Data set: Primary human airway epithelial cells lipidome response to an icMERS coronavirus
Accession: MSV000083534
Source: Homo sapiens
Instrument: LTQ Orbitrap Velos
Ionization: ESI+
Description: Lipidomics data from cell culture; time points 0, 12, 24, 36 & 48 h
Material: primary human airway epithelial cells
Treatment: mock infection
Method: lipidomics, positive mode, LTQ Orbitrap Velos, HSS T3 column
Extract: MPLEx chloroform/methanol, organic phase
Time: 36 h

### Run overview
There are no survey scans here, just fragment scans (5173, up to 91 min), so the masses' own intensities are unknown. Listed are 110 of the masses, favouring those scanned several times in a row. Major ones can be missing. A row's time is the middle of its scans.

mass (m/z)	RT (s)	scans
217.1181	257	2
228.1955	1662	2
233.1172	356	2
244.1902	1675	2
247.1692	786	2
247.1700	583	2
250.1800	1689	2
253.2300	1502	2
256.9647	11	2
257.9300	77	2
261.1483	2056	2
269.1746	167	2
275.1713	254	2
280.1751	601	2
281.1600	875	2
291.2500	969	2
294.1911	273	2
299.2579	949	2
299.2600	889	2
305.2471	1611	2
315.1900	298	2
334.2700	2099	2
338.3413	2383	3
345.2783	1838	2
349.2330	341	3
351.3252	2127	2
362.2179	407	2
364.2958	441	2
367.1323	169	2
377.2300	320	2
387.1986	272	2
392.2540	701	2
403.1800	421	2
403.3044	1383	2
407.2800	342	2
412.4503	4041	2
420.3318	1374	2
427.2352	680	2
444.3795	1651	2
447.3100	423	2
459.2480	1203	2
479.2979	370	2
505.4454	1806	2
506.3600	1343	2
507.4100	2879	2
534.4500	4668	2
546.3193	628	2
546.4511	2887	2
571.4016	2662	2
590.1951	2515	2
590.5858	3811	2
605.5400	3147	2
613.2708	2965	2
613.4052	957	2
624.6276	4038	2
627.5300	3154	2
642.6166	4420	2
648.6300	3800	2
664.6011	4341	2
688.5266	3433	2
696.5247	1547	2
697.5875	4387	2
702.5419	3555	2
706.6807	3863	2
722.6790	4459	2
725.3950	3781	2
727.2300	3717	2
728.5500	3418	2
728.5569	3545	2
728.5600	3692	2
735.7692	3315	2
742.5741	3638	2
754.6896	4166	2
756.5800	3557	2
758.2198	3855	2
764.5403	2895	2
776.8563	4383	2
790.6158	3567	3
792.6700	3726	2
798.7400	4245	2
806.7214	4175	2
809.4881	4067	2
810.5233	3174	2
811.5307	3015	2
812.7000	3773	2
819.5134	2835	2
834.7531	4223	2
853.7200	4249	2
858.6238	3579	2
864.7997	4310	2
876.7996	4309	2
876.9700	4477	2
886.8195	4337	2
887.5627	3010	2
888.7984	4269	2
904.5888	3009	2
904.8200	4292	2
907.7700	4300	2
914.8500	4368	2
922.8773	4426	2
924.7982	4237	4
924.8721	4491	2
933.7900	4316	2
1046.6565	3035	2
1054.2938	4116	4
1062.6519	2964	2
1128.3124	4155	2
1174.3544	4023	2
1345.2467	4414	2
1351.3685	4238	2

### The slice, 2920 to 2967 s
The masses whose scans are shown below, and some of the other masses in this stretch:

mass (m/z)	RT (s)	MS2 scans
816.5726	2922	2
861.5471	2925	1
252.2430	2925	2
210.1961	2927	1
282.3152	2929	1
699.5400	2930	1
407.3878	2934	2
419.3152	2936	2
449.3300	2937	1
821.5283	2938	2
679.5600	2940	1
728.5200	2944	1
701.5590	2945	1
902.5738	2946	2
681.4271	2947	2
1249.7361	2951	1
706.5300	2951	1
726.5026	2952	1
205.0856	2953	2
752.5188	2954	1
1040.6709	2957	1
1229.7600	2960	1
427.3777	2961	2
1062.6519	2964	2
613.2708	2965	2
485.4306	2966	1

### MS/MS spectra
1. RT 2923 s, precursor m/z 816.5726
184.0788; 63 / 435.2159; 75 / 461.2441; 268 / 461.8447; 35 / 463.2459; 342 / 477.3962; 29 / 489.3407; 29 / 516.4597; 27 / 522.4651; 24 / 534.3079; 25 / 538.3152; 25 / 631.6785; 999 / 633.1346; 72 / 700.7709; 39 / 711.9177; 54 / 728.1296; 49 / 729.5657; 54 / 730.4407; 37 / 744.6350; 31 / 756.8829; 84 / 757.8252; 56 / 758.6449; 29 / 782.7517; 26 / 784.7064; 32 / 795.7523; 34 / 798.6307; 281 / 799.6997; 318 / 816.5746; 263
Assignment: Ion formula probably C44H83NO10P+. A better scan would help confirm this. Some main peaks are unassigned, so the spectrum may be mixed.

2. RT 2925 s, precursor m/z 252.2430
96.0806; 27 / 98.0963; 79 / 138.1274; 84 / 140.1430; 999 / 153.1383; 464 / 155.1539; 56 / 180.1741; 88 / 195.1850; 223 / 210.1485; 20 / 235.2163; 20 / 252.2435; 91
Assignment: Likely formula C15H29N3 ([M+H]+, ion C15H30N3+).
Peaks: 252.2435 precursor; 195.1850 C12H23N2+ (loss of C3H7N); 180.1741 C12H22N+ (loss of C3H8N2); 155.1539 C9H19N2+ (loss of C6H11N); 153.1383 C9H17N2+ (loss of C6H13N); 140.1430 C9H18N+; 138.1274 C9H16N+; 98.0963 C6H12N+

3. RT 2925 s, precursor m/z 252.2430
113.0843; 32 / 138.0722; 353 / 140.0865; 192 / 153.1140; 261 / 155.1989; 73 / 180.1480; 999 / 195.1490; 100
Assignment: Composition C15H30N3+; not identified further. A better scan would help confirm this.

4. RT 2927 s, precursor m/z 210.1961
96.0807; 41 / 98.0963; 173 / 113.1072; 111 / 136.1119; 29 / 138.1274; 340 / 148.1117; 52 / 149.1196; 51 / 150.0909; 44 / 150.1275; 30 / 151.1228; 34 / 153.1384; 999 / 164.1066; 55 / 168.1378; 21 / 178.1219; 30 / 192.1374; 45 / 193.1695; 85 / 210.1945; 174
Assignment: Likely formula C12H23N3 ([M+H]+, ion C12H24N3+).
Peaks: 210.1945 precursor; 193.1695 C12H21N2+ (loss of NH3); 153.1384 C9H17N2+ (loss of C3H7N); 138.1274 C9H16N+ (loss of C3H8N2); 113.1072 C6H13N2+ (loss of C6H11N); 98.0963 C6H12N+; 96.0807 C6H10N+

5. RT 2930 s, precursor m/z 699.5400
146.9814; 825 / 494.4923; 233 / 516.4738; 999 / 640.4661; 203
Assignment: Likely formula C37H77N2O6P ([M+Na]+, ion C37H77N2NaO6P+).
Peaks: 640.4661 C34H68NNaO6P+ (loss of C3H9N); 494.4923 C32H64NO2+; 146.9814 C2H5NaO4P+

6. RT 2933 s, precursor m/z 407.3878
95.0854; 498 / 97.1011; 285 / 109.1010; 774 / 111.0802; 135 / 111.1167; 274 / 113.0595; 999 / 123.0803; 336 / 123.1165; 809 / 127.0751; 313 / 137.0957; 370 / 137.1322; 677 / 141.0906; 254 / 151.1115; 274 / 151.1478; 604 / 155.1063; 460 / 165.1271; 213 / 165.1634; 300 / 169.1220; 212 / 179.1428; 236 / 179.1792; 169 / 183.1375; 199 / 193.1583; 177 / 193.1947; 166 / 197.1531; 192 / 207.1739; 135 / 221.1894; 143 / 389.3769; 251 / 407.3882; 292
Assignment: Composition C27H51O2+; not identified further.
Peaks: 407.3882 precursor; 389.3769 C27H49O+ (loss of H2O); 221.1894 C15H25O+; 207.1739 C14H23O+; 197.1531 C12H21O2+; 193.1947 C14H25+; 193.1583 C13H21O+; 183.1375 C11H19O2+; 179.1792 C13H23+; 179.1428 C12H19O+; 169.1220 C10H17O2+; 165.1634 C12H21+; 165.1271 C11H17O+; 155.1063 C9H15O2+; 151.1478 C11H19+; 151.1115 C10H15O+; 141.0906 C8H13O2+; 137.1322 C10H17+; 137.0957 C9H13O+; 127.0751 C7H11O2+; 123.1165 C9H15+; 123.0803 C8H11O+; 113.0595 C6H9O2+; 111.1167 C8H15+; 111.0802 C7H11O+; 109.1010 C8H13+; 97.1011 C7H13+; 95.0854 C7H11+

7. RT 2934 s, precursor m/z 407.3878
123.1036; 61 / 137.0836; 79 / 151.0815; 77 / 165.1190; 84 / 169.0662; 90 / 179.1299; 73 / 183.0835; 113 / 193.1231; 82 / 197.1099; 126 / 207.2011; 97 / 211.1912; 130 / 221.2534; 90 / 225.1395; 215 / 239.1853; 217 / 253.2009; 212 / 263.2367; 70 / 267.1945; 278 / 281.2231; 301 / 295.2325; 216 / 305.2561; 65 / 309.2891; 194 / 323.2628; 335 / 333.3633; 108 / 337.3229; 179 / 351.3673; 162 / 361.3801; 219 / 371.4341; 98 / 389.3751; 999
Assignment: A weak lead: FA 27:2, C27H50O2, [M+H]+. Some main peaks are unassigned, so the spectrum may be mixed.

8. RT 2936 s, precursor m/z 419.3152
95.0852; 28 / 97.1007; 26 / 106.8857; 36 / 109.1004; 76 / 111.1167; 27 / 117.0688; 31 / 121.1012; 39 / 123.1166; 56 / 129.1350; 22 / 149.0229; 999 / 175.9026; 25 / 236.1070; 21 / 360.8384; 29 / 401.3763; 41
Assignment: Likely formula C26H42O4 ([M+H]+, ion C26H43O4+). Likely class: Benzene and substituted derivatives.
Peaks: 149.0229 C8H5O3+; 123.1166 C9H15+; 109.1004 C8H13+

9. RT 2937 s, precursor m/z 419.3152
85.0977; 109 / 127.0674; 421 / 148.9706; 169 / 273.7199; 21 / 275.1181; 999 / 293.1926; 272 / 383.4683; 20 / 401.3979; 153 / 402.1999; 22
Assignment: Composition C26H43O4+; not identified further. A better scan would help confirm this. Some main peaks are unassigned, so the spectrum may be mixed.

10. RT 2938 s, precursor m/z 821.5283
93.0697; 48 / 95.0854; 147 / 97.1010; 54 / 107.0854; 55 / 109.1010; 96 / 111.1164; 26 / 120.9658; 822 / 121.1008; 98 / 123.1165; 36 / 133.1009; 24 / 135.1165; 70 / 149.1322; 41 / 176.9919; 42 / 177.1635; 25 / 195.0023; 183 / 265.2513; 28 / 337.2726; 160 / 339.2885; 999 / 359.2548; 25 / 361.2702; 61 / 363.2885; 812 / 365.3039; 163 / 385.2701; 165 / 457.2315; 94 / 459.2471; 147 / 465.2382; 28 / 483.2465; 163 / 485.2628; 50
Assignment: Ion formula probably C44H79NaO10P+.
Peaks: 483.2465 C23H41NaO7P+; 459.2471 C21H41NaO7P+; 457.2315 C21H39NaO7P+; 365.3039 C23H41O3+; 363.2885 C23H39O3+; 361.2702 C21H38NaO3+; 339.2885 C21H39O3+; 337.2726 C21H37O3+; 195.0023 C3H9NaO6P+; 176.9919 C3H7NaO5P+; 149.1322 C11H17+; 135.1165 C10H15+; 121.1008 C9H13+; 109.1010 C8H13+; 107.0854 C8H11+; 97.1010 C7H13+; 95.0854 C7H11+; 93.0697 C7H9+

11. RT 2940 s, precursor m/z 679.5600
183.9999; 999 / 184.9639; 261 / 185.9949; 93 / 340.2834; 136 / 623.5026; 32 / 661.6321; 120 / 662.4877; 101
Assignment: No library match. Candidate ion formulas, none certain: C38H80O7P+ 0.21.

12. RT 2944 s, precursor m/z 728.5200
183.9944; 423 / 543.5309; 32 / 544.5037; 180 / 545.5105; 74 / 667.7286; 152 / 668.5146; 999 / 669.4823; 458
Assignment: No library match. Candidate ion formulas, none certain: C40H75NO8P+ 0.72. The first would be C40H74NO8P as [M+H]+. Under C40H75NO8P+: fragments: 669.4823 C38H70O7P+, 545.5105 C33H69O5+.

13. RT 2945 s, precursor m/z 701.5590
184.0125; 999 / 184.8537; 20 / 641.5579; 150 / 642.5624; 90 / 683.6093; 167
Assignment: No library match. Candidate ion formulas, none certain: C39H78N2O6P+ 0.13.

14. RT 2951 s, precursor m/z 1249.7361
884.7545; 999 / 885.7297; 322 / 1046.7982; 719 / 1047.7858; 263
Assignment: Tentatively CCCCCCCCCCCCCC=CC(O)C(COC1OC(CO)C(OC2OC(CO)C(OC3OC(CO)C(O)C(O)C3NC(C)=O)C(OC3OC(CO)C(O)C(O)C3O)C2O)C(O)C1O)NC(=O)CCCCCCCCCCCCCCC or a related isomer (C60H110N2O23, [M+Na]+). Likely class: Sphingolipids. A better scan would help confirm this.

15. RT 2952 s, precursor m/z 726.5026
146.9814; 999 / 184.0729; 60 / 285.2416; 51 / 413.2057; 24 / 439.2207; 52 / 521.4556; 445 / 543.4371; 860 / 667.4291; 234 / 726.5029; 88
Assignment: Likely formula C38H74NO8P ([M+Na]+, ion C38H74NNaO8P+). Likely class: Glycerophospholipids.
Peaks: 726.5029 precursor; 667.4291 C35H65NaO8P+ (loss of C3H9N); 439.2207 C21H37NaO6P+; 285.2416 C17H33O3+; 146.9814 C2H5NaO4P+

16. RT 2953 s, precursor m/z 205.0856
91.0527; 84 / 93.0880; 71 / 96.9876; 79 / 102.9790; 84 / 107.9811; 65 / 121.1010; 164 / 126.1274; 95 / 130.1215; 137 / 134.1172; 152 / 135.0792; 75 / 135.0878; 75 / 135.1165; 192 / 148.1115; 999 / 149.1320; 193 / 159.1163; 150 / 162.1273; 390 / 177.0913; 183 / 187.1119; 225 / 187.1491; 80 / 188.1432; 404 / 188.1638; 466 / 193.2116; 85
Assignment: Ion formula probably C12H13O3+. The call may need more than this one scan.

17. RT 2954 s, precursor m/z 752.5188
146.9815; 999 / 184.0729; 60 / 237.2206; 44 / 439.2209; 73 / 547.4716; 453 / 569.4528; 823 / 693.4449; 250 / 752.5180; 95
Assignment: Likely formula C40H76NO8P ([M+Na]+, ion C40H76NNaO8P+). Likely class: Glycerophospholipids.
Peaks: 752.5180 precursor; 693.4449 C37H67NaO8P+ (loss of C3H9N); 547.4716 C35H63O4+; 439.2209 C21H37NaO6P+; 237.2206 C16H29O+; 146.9815 C2H5NaO4P+

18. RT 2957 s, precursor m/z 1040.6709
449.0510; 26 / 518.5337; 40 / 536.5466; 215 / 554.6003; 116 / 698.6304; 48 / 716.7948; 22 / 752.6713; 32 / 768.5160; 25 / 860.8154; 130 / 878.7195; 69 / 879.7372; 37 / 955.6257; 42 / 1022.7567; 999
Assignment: Ion formula probably C52H98NO19+. Another ion of the same compound would help confirm this. Some main peaks are unassigned, so the spectrum may be mixed.

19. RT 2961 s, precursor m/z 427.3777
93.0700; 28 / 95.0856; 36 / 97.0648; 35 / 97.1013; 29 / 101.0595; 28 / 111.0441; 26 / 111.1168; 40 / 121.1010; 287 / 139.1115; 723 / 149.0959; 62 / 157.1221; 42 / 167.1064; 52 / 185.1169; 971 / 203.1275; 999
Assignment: Likely formula C26H50O4 ([M+H]+, ion C26H51O4+). Likely class: Fatty Acyls.
Chance of each structure for C26H50O4 [M+H]+: 0.22 bis (2ethylhexyl) sebacate, CCCCC(CC)COC(=O)CCCCCCCCC(=O)OCC(CC)CCCC; 0.09 Dioctyl sebacate, CCCCCCCCOC(=O)CCCCCCCCC(=O)OCCCCCCCC; 0.69 other
Peaks: 203.1275 C10H19O4+; 185.1169 C10H17O3+; 167.1064 C10H15O2+; 157.1221 C9H17O2+; 149.0959 C10H13O+; 139.1115 C9H15O+; 121.1010 C9H13+

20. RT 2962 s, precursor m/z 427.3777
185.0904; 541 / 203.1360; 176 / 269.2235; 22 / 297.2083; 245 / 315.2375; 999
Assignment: Composition C26H51O4+; not identified further. A better scan would help confirm this. Some main peaks are unassigned, so the spectrum may be mixed.

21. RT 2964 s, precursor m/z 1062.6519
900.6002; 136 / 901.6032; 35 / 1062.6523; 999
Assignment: Likely formula C52H97NO19 ([M+Na]+, ion C52H97NNaO19+).
Peaks: 1062.6523 precursor; 900.6002 C46H87NNaO14+

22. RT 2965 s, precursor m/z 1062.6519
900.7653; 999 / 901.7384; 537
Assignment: Ion formula probably C52H97NNaO19+. A better scan would help confirm this.

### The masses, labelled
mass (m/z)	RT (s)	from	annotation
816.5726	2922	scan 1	tentatively C44H83NO10P+ (the spectrum may be mixed)
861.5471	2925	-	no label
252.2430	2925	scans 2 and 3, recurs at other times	probably C15H29N3 [M+H]+ (perhaps background, or a peak's tail)
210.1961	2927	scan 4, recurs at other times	probably C12H23N3 [M+H]+ (perhaps background, or a peak's tail)
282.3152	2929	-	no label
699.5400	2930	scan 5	probably C37H77N2O6P [M+Na]+
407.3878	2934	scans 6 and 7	tentatively FA 27:2, C27H50O2 [M+H]+ (the spectrum may be mixed)
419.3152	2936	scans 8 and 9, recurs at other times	probably C26H42O4 [M+H]+ (perhaps background, or a peak's tail)
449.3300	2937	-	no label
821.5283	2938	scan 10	tentatively C44H79NaO10P+
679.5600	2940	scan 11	no label
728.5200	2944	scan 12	no label
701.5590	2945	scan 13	no label
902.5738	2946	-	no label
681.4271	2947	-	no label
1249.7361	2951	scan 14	tentatively CCCCCCCCCCCCCC=CC(O)C(COC1OC(CO)C(OC2OC(CO)C(OC3OC(CO)C(O)C(O)C3NC(C)=O)C(OC3OC(CO)C(O)C(O)C3O)C2O)C(O)C1O)NC(=O)CCCCCCCCCCCCCCC or an isomer, C60H110N2O23 [M+Na]+
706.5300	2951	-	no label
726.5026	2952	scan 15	probably C38H74NO8P [M+Na]+
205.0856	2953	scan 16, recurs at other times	tentatively C12H13O3+ (perhaps background, or a peak's tail)
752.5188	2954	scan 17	probably C40H76NO8P [M+Na]+
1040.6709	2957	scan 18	tentatively C52H98NO19+ (the spectrum may be mixed)
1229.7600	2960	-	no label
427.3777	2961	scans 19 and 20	probably C26H50O4 [M+H]+
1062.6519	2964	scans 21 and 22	probably C52H97NO19 [M+Na]+
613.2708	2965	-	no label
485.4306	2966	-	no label